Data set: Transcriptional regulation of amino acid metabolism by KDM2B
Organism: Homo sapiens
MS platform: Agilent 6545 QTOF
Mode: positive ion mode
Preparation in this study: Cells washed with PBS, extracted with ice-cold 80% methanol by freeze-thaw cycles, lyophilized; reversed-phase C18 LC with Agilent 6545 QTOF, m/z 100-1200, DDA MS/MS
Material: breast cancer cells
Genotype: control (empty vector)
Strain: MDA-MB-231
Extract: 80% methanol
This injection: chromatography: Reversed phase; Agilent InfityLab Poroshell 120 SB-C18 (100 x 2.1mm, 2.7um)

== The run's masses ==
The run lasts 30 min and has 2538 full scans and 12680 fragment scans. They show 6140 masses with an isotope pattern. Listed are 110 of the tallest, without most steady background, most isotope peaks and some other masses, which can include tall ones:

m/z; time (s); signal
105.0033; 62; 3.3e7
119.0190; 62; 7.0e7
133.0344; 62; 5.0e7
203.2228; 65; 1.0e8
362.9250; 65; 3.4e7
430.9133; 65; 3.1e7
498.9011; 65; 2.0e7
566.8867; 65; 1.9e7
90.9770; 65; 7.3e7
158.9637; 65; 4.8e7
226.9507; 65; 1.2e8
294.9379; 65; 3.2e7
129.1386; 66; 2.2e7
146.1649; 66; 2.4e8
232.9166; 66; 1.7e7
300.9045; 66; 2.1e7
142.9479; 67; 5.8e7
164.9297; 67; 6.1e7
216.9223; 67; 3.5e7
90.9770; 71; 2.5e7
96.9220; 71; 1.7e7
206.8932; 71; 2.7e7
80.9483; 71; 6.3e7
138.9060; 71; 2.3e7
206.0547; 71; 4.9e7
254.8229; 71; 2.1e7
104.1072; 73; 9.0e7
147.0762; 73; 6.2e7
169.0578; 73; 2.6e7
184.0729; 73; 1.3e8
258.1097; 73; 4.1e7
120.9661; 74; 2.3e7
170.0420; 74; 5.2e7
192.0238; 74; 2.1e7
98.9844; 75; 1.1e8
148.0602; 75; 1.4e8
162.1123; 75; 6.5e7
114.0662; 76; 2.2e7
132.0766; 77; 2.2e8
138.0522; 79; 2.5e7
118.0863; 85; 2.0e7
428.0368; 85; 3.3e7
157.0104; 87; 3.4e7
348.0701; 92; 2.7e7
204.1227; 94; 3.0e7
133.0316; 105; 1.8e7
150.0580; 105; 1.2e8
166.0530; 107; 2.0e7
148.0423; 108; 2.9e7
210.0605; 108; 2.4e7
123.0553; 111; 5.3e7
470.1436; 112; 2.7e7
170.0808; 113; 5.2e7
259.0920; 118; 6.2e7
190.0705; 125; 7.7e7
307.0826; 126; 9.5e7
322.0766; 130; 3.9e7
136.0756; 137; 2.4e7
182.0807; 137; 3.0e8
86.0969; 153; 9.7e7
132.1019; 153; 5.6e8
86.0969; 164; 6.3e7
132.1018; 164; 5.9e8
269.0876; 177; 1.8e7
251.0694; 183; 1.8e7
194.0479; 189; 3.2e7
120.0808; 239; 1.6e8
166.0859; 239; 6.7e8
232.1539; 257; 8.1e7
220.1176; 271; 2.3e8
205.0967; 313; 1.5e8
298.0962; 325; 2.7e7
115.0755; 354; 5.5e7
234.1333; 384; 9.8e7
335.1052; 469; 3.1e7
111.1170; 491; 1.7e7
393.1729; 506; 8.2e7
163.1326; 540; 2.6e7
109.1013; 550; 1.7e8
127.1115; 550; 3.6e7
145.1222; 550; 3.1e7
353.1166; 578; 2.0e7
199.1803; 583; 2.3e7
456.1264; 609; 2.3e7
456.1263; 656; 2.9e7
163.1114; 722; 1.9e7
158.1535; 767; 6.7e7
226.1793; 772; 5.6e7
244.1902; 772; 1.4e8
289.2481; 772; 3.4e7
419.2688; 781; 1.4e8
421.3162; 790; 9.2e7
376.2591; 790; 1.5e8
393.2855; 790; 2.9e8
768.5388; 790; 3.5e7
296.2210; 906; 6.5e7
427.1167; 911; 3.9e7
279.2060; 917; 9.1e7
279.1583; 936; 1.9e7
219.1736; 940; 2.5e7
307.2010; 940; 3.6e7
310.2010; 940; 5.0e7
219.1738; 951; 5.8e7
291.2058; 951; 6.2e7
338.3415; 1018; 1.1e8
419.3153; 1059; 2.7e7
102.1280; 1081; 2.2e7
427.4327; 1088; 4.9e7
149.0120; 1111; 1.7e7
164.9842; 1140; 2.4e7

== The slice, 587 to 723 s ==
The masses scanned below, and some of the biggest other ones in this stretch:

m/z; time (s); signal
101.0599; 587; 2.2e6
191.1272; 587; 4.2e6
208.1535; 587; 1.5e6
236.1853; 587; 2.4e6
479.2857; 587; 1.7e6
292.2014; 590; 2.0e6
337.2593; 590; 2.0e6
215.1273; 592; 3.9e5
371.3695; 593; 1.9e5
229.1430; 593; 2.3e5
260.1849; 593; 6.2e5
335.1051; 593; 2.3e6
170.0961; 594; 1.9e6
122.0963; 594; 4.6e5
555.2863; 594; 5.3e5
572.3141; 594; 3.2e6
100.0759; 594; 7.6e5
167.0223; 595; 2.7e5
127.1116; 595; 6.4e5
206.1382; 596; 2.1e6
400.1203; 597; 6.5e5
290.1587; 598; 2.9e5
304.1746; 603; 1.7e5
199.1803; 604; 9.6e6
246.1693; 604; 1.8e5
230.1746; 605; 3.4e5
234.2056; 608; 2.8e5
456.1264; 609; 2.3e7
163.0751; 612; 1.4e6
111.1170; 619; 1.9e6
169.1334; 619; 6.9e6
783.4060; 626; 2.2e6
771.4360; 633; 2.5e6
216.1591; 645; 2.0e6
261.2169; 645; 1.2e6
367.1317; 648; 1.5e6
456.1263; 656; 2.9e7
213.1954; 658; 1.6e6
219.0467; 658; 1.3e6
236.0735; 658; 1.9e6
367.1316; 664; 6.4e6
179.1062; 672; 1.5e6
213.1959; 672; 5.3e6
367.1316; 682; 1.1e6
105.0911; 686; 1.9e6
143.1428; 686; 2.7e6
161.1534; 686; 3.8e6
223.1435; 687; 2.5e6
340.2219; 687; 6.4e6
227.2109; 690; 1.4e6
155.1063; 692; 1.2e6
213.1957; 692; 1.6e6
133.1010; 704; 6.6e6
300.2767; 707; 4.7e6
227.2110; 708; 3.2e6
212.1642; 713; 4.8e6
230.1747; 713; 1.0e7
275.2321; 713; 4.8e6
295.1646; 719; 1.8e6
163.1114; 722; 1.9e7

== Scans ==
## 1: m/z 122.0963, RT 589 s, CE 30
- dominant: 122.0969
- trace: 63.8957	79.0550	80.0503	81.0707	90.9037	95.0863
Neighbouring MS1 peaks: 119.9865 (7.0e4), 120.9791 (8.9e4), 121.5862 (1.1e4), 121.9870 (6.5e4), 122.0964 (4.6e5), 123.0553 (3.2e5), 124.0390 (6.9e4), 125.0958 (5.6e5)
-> The ion is C8H12N+. Estimated probability 0.99.
Peaks: 122.0969 precursor; 95.0863 C7H11+ (HCN lost); 81.0707 C6H9+ (C2H3N lost); 80.0503 C5H6N+ (C3H6 lost); 79.0550 C6H7+ (C2H5N lost)

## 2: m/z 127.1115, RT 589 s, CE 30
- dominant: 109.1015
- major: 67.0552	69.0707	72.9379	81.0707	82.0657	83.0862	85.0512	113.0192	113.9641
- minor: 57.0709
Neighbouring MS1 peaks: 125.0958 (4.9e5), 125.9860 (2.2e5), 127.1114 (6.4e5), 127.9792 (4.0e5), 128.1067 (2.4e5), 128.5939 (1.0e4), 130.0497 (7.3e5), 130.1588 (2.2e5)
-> Likely formula C8H14O ([M+H]+, ion C8H15O+). Estimated probability 0.95. Class: Organooxygen compounds.
Peaks: 109.1015 C8H13+ (H2O lost); 83.0862 C6H11+ (C2H4O lost); 81.0707 C6H9+ (C2H6O lost); 69.0707 C5H9+ (C3H6O lost); 67.0552 C5H7+ (C3H8O lost); 57.0709 C4H9+ (C4H6O lost)
Chance of each structure for C8H14O [M+H]+: 0.26 sulcatone, CC(=O)CCC=C(C)C; 0.05 5-Octen-2-one, CCC=CCCC(C)=O; 0.04 3,5-dimethylcyclohexanone, CC1CC(=O)CC(C)C1; 0.03 5-Methyl-5-hepten-2-one, CC=C(C)CCC(C)=O; 0.62 something else

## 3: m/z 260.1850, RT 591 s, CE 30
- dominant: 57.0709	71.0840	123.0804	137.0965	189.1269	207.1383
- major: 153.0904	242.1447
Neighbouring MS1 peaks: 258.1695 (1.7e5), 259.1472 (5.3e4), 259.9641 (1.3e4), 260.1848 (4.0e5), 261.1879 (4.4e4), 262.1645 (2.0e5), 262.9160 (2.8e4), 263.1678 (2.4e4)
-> Best ion formula, uncertain: C13H26NO4+. Estimated probability 0.80.
Peaks: 207.1383 C13H19O2+ (2 H2O + NH3 lost); 137.0965 C9H13O+; 123.0804 C8H11O+; 57.0709 C4H9+

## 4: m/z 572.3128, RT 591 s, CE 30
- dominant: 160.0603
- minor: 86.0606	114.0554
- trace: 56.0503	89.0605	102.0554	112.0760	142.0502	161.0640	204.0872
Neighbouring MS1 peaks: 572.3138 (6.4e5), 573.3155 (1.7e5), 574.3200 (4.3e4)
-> The ion is C22H46N5O12+. Estimated probability 0.92. Class: Carboxylic acids and derivatives.
Peaks: 160.0603 C6H10NO4+; 114.0554 C5H8NO2+; 86.0606 C4H8NO+
Chance of each structure for C22H42N4O12 [M+NH4]+: 0.19 [N-]=[N+]=NCCOCCOCCOCCOCCOCCOCCOCCOCCNC(=O)COCC(=O)O; 0.81 something else

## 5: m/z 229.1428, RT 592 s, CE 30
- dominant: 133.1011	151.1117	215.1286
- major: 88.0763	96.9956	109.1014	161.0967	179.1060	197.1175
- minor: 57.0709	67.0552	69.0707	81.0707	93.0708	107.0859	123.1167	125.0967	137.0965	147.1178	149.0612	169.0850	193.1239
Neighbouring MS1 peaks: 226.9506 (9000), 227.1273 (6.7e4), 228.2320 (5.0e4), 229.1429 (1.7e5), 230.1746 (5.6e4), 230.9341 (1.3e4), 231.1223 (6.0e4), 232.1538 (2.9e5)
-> Likely formula C12H20O4 ([M+H]+, ion C12H21O4+). Estimated probability 0.94.
Peaks: 215.1286 C11H19O4+ (CH2 lost); 197.1175 C11H17O3+ (CH4O lost); 193.1239 C12H17O2+ (2 H2O lost); 161.0967 C11H13O+; 151.1117 C10H15O+ (C2H6O3 lost); 147.1178 C11H15+; 137.0965 C9H13O+ (C3H8O3 lost); 133.1011 C10H13+; 125.0967 C8H13O+ (C4H8O3 lost); 123.1167 C9H15+ (C3H6O4 lost); 109.1014 C8H13+ (C4H8O4 lost); 107.0859 C8H11+ (C4H10O4 lost); 93.0708 C7H9+ (C5H12O4 lost); 81.0707 C6H9+ (C6H12O4 lost); 69.0707 C5H9+ (C7H12O4 lost); 67.0552 C5H7+ (C7H14O4 lost); 57.0709 C4H9+ (C8H12O4 lost)

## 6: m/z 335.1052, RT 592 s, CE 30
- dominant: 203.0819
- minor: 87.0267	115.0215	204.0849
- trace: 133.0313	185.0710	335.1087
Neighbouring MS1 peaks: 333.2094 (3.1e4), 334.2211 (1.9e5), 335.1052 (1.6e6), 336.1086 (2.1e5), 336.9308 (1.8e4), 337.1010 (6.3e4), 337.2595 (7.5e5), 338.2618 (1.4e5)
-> Likely formula C16H18N2O4S ([M+H]+, ion C16H19N2O4S+). Estimated probability 0.91.
Peaks: 335.1087 precursor; 203.0819 C11H11N2O2+ (C5H8O2S lost); 115.0215 C5H7OS+; 87.0267 C4H7S+
Chance of each structure for C16H18N2O4S [M+H]+: 0.34 CC(C)(S)C(N=Cc1nc(Cc2ccccc2)oc1O)C(=O)O; 0.12 benzylpenillic acid, CC1(C)SC2C(C(=O)O)N=C(Cc3ccccc3)N2C1C(=O)O; 0.05 CC(C)(S)C(C(=O)O)n1cc(C(=O)O)nc1Cc1ccccc1; 0.04 Penicillin G, CC1(C)SC2C(NC(=O)Cc3ccccc3)C(=O)N2C1C(=O)O; 0.45 something else

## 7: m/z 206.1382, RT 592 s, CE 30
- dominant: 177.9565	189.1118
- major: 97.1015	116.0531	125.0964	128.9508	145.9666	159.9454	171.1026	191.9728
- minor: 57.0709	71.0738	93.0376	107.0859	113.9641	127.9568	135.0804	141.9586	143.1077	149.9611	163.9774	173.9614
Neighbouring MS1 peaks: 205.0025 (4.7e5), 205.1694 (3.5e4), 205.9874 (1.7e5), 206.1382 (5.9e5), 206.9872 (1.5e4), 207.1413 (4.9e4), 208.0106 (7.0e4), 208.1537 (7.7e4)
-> Likely formula C9H16O4 ([M+NH4]+, ion C9H20NO4+). Estimated probability 0.98.
Peaks: 189.1118 C9H17O4+ (NH3 lost); 171.1026 C9H15O3+ (H2O + NH3 lost); 143.1077 C8H15O2+ (CH5NO2 lost); 135.0804 C9H11O+; 125.0964 C8H13O+; 107.0859 C8H11+; 97.1015 C7H13+ (C2H7NO4 lost); 57.0709 C4H9+ (C5H11NO4 lost)
Chance of each structure for C9H16O4 [M+NH4]+: 0.15 Azelaic acid, O=C(O)CCCCCCCC(=O)O; 0.85 something else

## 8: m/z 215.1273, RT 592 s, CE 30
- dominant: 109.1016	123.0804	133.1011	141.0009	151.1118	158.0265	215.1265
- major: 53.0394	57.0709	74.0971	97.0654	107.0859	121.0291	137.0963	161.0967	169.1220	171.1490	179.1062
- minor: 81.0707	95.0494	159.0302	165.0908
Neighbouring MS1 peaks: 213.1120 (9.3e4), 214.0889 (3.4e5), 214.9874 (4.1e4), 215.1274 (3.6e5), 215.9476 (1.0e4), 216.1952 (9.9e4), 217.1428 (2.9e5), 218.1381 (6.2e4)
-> Mass differences fit 2 H2O to 179.1062, CH2O2 to 169.1220, 3 H2O to 161.0967, CH2O2 + H2O to 151.1118. By mass alone: 151.1118 C10H15O+, 137.0963 C9H13O+, 123.0804 C8H11O+, 109.1016 C8H13+, 107.0859 C8H11+, 97.0654 C6H9O+, 95.0494 C6H7O+, 74.0971 C4H12N+.

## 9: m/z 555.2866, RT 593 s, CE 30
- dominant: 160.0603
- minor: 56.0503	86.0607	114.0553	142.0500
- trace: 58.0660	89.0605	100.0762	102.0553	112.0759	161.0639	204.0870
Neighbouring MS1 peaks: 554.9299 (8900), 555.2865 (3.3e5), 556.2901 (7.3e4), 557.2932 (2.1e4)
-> [M+H]+ of C22H42N4O12; best candidate, uncertain: [N-]=[N+]=NCCOCCOCCOCCOCCOCCOCCOCCOCCNC(=O)COCC(=O)O. Estimated probability 0.64. Class: Carboxylic acids and derivatives.
Peaks: 160.0603 C6H10NO4+; 142.0500 C6H8NO3+; 114.0553 C5H8NO2+; 86.0607 C4H8NO+; 56.0503 C3H6N+
Chance of each structure for C22H42N4O12 [M+H]+: 0.64 [N-]=[N+]=NCCOCCOCCOCCOCCOCCOCCOCCOCCNC(=O)COCC(=O)O; 0.36 something else

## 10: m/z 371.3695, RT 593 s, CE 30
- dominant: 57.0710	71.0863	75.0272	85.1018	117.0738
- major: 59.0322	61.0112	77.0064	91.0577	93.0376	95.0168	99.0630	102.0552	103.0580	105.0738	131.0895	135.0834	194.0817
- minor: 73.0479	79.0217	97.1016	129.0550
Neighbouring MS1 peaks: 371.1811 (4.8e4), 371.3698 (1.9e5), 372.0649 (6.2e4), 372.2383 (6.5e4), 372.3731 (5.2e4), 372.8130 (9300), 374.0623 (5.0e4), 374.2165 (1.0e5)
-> By mass alone: 129.0550 C6H9O3+, 102.0552 C4H8NO2+, 97.1016 C7H13+, 85.1018 C6H13+.

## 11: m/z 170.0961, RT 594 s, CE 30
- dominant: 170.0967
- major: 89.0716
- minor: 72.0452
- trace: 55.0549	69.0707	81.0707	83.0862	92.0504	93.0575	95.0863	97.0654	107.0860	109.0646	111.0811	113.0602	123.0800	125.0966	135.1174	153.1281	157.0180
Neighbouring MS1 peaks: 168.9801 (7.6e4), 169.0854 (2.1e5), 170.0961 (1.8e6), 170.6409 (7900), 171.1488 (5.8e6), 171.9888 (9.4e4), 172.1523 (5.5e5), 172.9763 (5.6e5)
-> The ion is C12H12N+.

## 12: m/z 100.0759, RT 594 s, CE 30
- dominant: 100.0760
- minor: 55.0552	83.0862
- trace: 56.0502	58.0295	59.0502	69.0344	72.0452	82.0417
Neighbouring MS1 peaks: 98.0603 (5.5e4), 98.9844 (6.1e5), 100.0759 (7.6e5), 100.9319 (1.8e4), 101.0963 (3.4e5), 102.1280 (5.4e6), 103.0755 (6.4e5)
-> Best ion formula, uncertain: C5H10NO+. Estimated probability 0.85.
Peaks: 100.0760 precursor; 72.0452 C3H6NO+ (C2H4 lost); 69.0344 C4H5O+ (CH5N lost); 59.0502 C3H7O+ (C2H3N lost); 58.0295 C2H4NO+ (C3H6 lost); 56.0502 C3H6N+ (C2H4O lost); 55.0552 C4H7+ (CH3NO lost)

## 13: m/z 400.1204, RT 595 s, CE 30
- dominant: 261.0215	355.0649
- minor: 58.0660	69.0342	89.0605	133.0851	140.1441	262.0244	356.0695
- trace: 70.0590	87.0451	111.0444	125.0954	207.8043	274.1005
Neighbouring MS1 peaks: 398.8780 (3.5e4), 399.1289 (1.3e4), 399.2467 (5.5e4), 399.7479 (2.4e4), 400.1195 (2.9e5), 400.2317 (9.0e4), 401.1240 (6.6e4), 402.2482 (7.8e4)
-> Mass differences fit C2H7N to 355.0649. By mass alone: 140.1441 C9H18N+, 89.0605 C4H9O2+.

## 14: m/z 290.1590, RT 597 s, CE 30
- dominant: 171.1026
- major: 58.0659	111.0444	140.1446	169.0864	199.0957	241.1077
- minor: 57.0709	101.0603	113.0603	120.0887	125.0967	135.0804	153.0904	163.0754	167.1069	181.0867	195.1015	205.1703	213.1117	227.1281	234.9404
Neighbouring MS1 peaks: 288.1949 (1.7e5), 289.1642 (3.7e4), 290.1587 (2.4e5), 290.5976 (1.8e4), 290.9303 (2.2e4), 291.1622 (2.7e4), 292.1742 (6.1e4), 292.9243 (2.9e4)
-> The ion is C13H24NO6+. Estimated probability 0.99.
Peaks: 241.1077 C12H17O5+; 227.1281 C12H19O4+ (CH5NO2 lost); 195.1015 C11H15O3+; 181.0867 C10H13O3+; 171.1026 C9H15O3+ (C4H9NO3 lost); 169.0864 C9H13O3+ (C4H11NO3 lost); 167.1069 C10H15O2+ (C3H9NO4 lost); 163.0754 C10H11O2+; 135.0804 C9H11O+; 125.0967 C8H13O+ (C5H11NO5 lost); 113.0603 C6H9O2+ (C7H15NO4 lost); 111.0444 C6H7O2+ (C7H17NO4 lost); 101.0603 C5H9O2+ (C8H15NO4 lost); 57.0709 C4H9+

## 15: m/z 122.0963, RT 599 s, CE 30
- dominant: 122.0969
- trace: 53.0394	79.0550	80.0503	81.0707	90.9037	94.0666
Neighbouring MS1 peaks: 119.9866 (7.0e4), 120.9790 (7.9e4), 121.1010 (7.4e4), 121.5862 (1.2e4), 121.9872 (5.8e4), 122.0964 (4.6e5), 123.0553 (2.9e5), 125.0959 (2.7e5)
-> The ion is C8H12N+. Estimated probability 0.95.
Peaks: 122.0969 precursor; 81.0707 C6H9+ (C2H3N lost); 80.0503 C5H6N+ (C3H6 lost); 79.0550 C6H7+ (C2H5N lost); 53.0394 C4H5+ (C4H7N lost)

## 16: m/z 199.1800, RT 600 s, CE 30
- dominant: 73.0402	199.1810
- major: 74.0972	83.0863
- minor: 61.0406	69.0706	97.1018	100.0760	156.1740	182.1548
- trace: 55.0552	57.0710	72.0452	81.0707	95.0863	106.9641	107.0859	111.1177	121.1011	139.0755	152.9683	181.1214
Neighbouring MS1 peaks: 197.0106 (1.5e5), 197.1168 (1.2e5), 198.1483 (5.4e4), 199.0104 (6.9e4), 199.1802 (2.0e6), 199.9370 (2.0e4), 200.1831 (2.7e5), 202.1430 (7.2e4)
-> Likely formula C11H22N2O ([M+H]+, ion C11H23N2O+). Estimated probability 0.90.
Peaks: 199.1810 precursor; 182.1548 C11H20NO+ (NH3 lost); 100.0760 C5H10NO+ (C6H13N lost); 97.1018 C7H13+ (C4H10N2O lost); 83.0863 C6H11+ (C5H12N2O lost); 74.0972 C4H12N+ (C7H11NO lost); 73.0402 C2H5N2O+ (C9H18 lost); 69.0706 C5H9+ (C6H14N2O lost)
Chance of each structure for C11H22N2O [M+H]+: 0.10 3-cyclohexyl-1,1-diethylurea, CCN(CC)C(=O)NC1CCCCC1; 0.90 something else

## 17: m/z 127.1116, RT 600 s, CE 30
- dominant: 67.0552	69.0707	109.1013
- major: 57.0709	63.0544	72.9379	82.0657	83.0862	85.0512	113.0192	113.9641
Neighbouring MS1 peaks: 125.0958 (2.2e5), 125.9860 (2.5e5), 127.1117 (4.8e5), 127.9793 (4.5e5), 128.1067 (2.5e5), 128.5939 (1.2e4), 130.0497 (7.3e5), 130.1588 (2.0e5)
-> The ion is C8H15O+. Another ion of the same compound would help confirm this. Estimated probability 0.92.
Peaks: 109.1013 C8H13+ (H2O lost); 83.0862 C6H11+ (C2H4O lost); 69.0707 C5H9+ (C3H6O lost); 67.0552 C5H7+ (C3H8O lost); 57.0709 C4H9+ (C4H6O lost)

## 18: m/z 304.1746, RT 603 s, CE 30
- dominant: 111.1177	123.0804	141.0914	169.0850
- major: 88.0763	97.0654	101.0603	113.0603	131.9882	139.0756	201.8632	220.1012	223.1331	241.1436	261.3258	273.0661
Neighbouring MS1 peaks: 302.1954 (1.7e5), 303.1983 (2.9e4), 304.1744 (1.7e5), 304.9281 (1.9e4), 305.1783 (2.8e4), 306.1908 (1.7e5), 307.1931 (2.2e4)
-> The ion is C14H26NO6+. Estimated probability 0.90.
Peaks: 241.1436 C13H21O4+ (CH5NO2 lost); 223.1331 C13H19O3+; 141.0914 C8H13O2+ (C6H13NO4 lost); 139.0756 C8H11O2+ (C6H15NO4 lost); 123.0804 C8H11O+ (C6H15NO5 lost); 113.0603 C6H9O2+ (C8H17NO4 lost); 111.1177 C8H15+ (C6H11NO6 lost); 101.0603 C5H9O2+; 97.0654 C6H9O+; 88.0763 C4H10NO+
Chance of each structure for C14H22O6 [M+NH4]+: 0.05 C=CCOC1OC(C)C(OC(C)=O)C2OC(C)(C)OC12; 0.05 C=CCOC1OC(C)C2OC(C)(C)OC2C1OC(C)=O; 0.03 C=C(C)C(=O)OCCOCCOCCOC(=O)C(=C)C; 0.87 something else

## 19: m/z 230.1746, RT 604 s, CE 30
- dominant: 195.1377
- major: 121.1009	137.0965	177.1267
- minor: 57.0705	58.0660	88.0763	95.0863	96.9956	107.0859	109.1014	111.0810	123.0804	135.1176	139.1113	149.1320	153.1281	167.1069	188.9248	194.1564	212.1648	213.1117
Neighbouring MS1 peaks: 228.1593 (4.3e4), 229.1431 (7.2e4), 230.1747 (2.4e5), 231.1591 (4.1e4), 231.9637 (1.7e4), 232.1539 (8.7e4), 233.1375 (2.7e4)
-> Likely formula C12H20O3 ([M+NH4]+, ion C12H24NO3+). Estimated probability 0.95.
Peaks: 212.1648 C12H22NO2+ (H2O lost); 195.1377 C12H19O2+ (H2O + NH3 lost); 167.1069 C10H15O2+; 153.1281 C10H17O+ (C2H7NO2 lost); 149.1320 C11H17+; 139.1113 C9H15O+ (C3H9NO2 lost); 137.0965 C9H13O+; 135.1176 C10H15+; 123.0804 C8H11O+; 121.1009 C9H13+; 111.0810 C7H11O+ (C5H13NO2 lost); 109.1014 C8H13+ (C4H11NO3 lost); 107.0859 C8H11+; 95.0863 C7H11+ (C5H13NO3 lost); 57.0705 C4H9+ (C8H15NO3 lost)

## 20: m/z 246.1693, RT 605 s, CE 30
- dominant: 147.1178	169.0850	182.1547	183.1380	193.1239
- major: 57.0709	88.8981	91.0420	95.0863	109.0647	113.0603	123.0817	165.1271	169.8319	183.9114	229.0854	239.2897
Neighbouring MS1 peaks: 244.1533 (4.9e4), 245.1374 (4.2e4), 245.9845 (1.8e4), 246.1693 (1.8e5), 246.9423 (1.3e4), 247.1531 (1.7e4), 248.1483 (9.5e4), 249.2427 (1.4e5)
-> The ion is C12H24NO4+. Estimated probability 0.93.
Peaks: 193.1239 C12H17O2+ (2 H2O + NH3 lost); 183.1380 C11H19O2+ (CH5NO2 lost); 182.1547 C11H20NO+ (CH2O2 + H2O lost); 165.1271 C11H17O+; 147.1178 C11H15+; 123.0817 C8H11O+; 113.0603 C6H9O2+ (C6H15NO2 lost); 109.0647 C7H9O+; 95.0863 C7H11+ (C5H13NO4 lost); 91.0420 C6H5N+•; 57.0709 C4H9+ (C8H15NO4 lost)

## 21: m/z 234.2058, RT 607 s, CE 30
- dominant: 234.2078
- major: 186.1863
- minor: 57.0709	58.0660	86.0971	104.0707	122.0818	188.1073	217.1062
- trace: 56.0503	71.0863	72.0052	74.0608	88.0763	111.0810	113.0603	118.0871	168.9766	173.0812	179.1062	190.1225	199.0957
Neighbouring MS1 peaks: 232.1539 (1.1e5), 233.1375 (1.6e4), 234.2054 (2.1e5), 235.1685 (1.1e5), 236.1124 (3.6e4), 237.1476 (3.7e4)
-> The ion is C12H28NO3+. Estimated probability 1.00. Class: Organonitrogen compounds.
Peaks: 234.2078 precursor; 186.1863 C11H24NO+ (CH4O2 lost); 122.0818 C4H12NO3+ (C8H16 lost); 118.0871 C5H12NO2+ (C7H16O lost); 113.0603 C6H9O2+; 111.0810 C7H11O+; 104.0707 C4H10NO2+ (C8H18O lost); 88.0763 C4H10NO+ (C8H18O2 lost); 86.0971 C5H12N+ (C7H16O3 lost); 74.0608 C3H8NO+ (C9H20O2 lost); 71.0863 C5H11+ (C7H17NO3 lost); 58.0660 C3H8N+ (C9H20O3 lost); 57.0709 C4H9+ (C8H19NO3 lost); 56.0503 C3H6N+
Chance of each structure for C12H28NO3 [M]+: 0.06 CCCCCCCC[N+](CO)(CO)CCO (in silico); 0.05 CCCCCCCC[N+](O)(CCO)CCO (in silico); 0.89 something else

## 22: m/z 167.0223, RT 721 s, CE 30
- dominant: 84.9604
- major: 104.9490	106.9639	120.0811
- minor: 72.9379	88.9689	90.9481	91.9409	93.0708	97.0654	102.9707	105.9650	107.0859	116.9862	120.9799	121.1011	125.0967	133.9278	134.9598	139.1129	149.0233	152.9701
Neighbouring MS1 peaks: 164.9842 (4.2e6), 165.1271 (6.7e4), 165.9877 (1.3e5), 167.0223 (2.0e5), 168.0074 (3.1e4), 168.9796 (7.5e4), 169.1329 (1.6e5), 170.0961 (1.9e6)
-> Reads as inorganic or metal-containing ion. Estimated probability 0.80.

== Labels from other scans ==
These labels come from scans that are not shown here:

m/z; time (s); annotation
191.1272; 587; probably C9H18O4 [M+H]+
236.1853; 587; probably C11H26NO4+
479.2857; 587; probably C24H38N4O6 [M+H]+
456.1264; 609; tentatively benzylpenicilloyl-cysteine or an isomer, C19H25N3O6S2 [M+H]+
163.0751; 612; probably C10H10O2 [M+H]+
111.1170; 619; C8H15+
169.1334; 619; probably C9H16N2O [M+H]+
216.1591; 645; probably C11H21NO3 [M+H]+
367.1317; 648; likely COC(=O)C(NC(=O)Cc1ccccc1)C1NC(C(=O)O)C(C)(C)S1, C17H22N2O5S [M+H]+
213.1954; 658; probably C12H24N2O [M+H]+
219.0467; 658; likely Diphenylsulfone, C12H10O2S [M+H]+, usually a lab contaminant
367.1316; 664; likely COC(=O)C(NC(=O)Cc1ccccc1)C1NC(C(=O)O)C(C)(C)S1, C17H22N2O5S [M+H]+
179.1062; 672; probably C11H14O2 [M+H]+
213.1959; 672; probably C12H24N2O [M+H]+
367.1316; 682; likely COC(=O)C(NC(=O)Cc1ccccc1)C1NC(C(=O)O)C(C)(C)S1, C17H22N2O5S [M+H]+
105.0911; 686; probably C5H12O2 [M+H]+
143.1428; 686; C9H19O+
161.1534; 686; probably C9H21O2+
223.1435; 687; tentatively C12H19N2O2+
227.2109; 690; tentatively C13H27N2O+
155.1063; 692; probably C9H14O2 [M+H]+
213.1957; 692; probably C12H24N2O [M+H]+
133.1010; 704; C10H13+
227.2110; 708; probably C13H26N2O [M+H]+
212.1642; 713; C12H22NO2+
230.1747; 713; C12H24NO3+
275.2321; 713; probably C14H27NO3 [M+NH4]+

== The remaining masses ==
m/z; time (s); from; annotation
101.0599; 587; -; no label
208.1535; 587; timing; probably [M+NH4]+ of the molecule that gives 191.1272 (C9H18O4)
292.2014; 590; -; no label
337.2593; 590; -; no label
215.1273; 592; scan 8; no label
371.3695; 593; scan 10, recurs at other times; no label (perhaps background, or a peak's tail)
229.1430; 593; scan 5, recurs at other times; probably C12H20O4 [M+H]+ (perhaps background, or a peak's tail)
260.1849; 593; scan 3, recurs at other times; tentatively C13H26NO4+ (perhaps background, or a peak's tail)
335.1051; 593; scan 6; probably C16H18N2O4S [M+H]+
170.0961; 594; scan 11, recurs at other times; probably C12H12N+ (perhaps background, or a peak's tail)
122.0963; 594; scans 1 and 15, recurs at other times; C8H12N+ (perhaps background, or a peak's tail)
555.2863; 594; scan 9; tentatively [N-]=[N+]=NCCOCCOCCOCCOCCOCCOCCOCCOCCNC(=O)COCC(=O)O, C22H42N4O12 [M+H]+, usually a lab contaminant
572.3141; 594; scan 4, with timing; probably [M+NH4]+ of the molecule that gives 555.2863 (C22H42N4O12), usually a lab contaminant
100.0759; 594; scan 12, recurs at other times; tentatively C5H10NO+ (perhaps background, or a peak's tail)
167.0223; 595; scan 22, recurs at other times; probably an inorganic or metal-containing ion (perhaps background, or a peak's tail)
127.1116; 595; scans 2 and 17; probably C8H14O [M+H]+
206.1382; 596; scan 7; probably C9H16O4 [M+NH4]+
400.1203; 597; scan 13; no label
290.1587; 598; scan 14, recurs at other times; C13H24NO6+ (perhaps background, or a peak's tail)
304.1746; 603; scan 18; C14H26NO6+
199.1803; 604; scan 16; probably C11H22N2O [M+H]+
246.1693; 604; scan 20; C12H24NO4+
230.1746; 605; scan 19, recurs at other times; probably C12H20O3 [M+NH4]+ (perhaps background, or a peak's tail)
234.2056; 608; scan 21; C12H28NO3+
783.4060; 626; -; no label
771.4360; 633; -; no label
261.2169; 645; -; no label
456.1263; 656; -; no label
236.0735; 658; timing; probably [M+NH4]+ of the molecule that gives 219.0467 (likely Diphenylsulfone), usually a lab contaminant
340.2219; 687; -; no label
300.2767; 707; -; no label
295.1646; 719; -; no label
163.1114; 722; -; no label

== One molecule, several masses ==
- At 587 s, 2 masses probably come from one molecule, C9H18O4: 191.1272 [M+H]+ and 208.1535 [M+NH4]+.
- At 594 s, 2 masses probably come from one molecule, tentatively [N-]=[N+]=NCCOCCOCCOCCOCCOCCOCCOCCOCCNC(=O)COCC(=O)O (C22H42N4O12), usually a lab contaminant: 555.2863 [M+H]+ and 572.3141 [M+NH4]+.
- At 658 s, 2 masses probably come from one molecule, likely Diphenylsulfone (C12H10O2S), usually a lab contaminant: 219.0467 [M+H]+ and 236.0735 [M+NH4]+.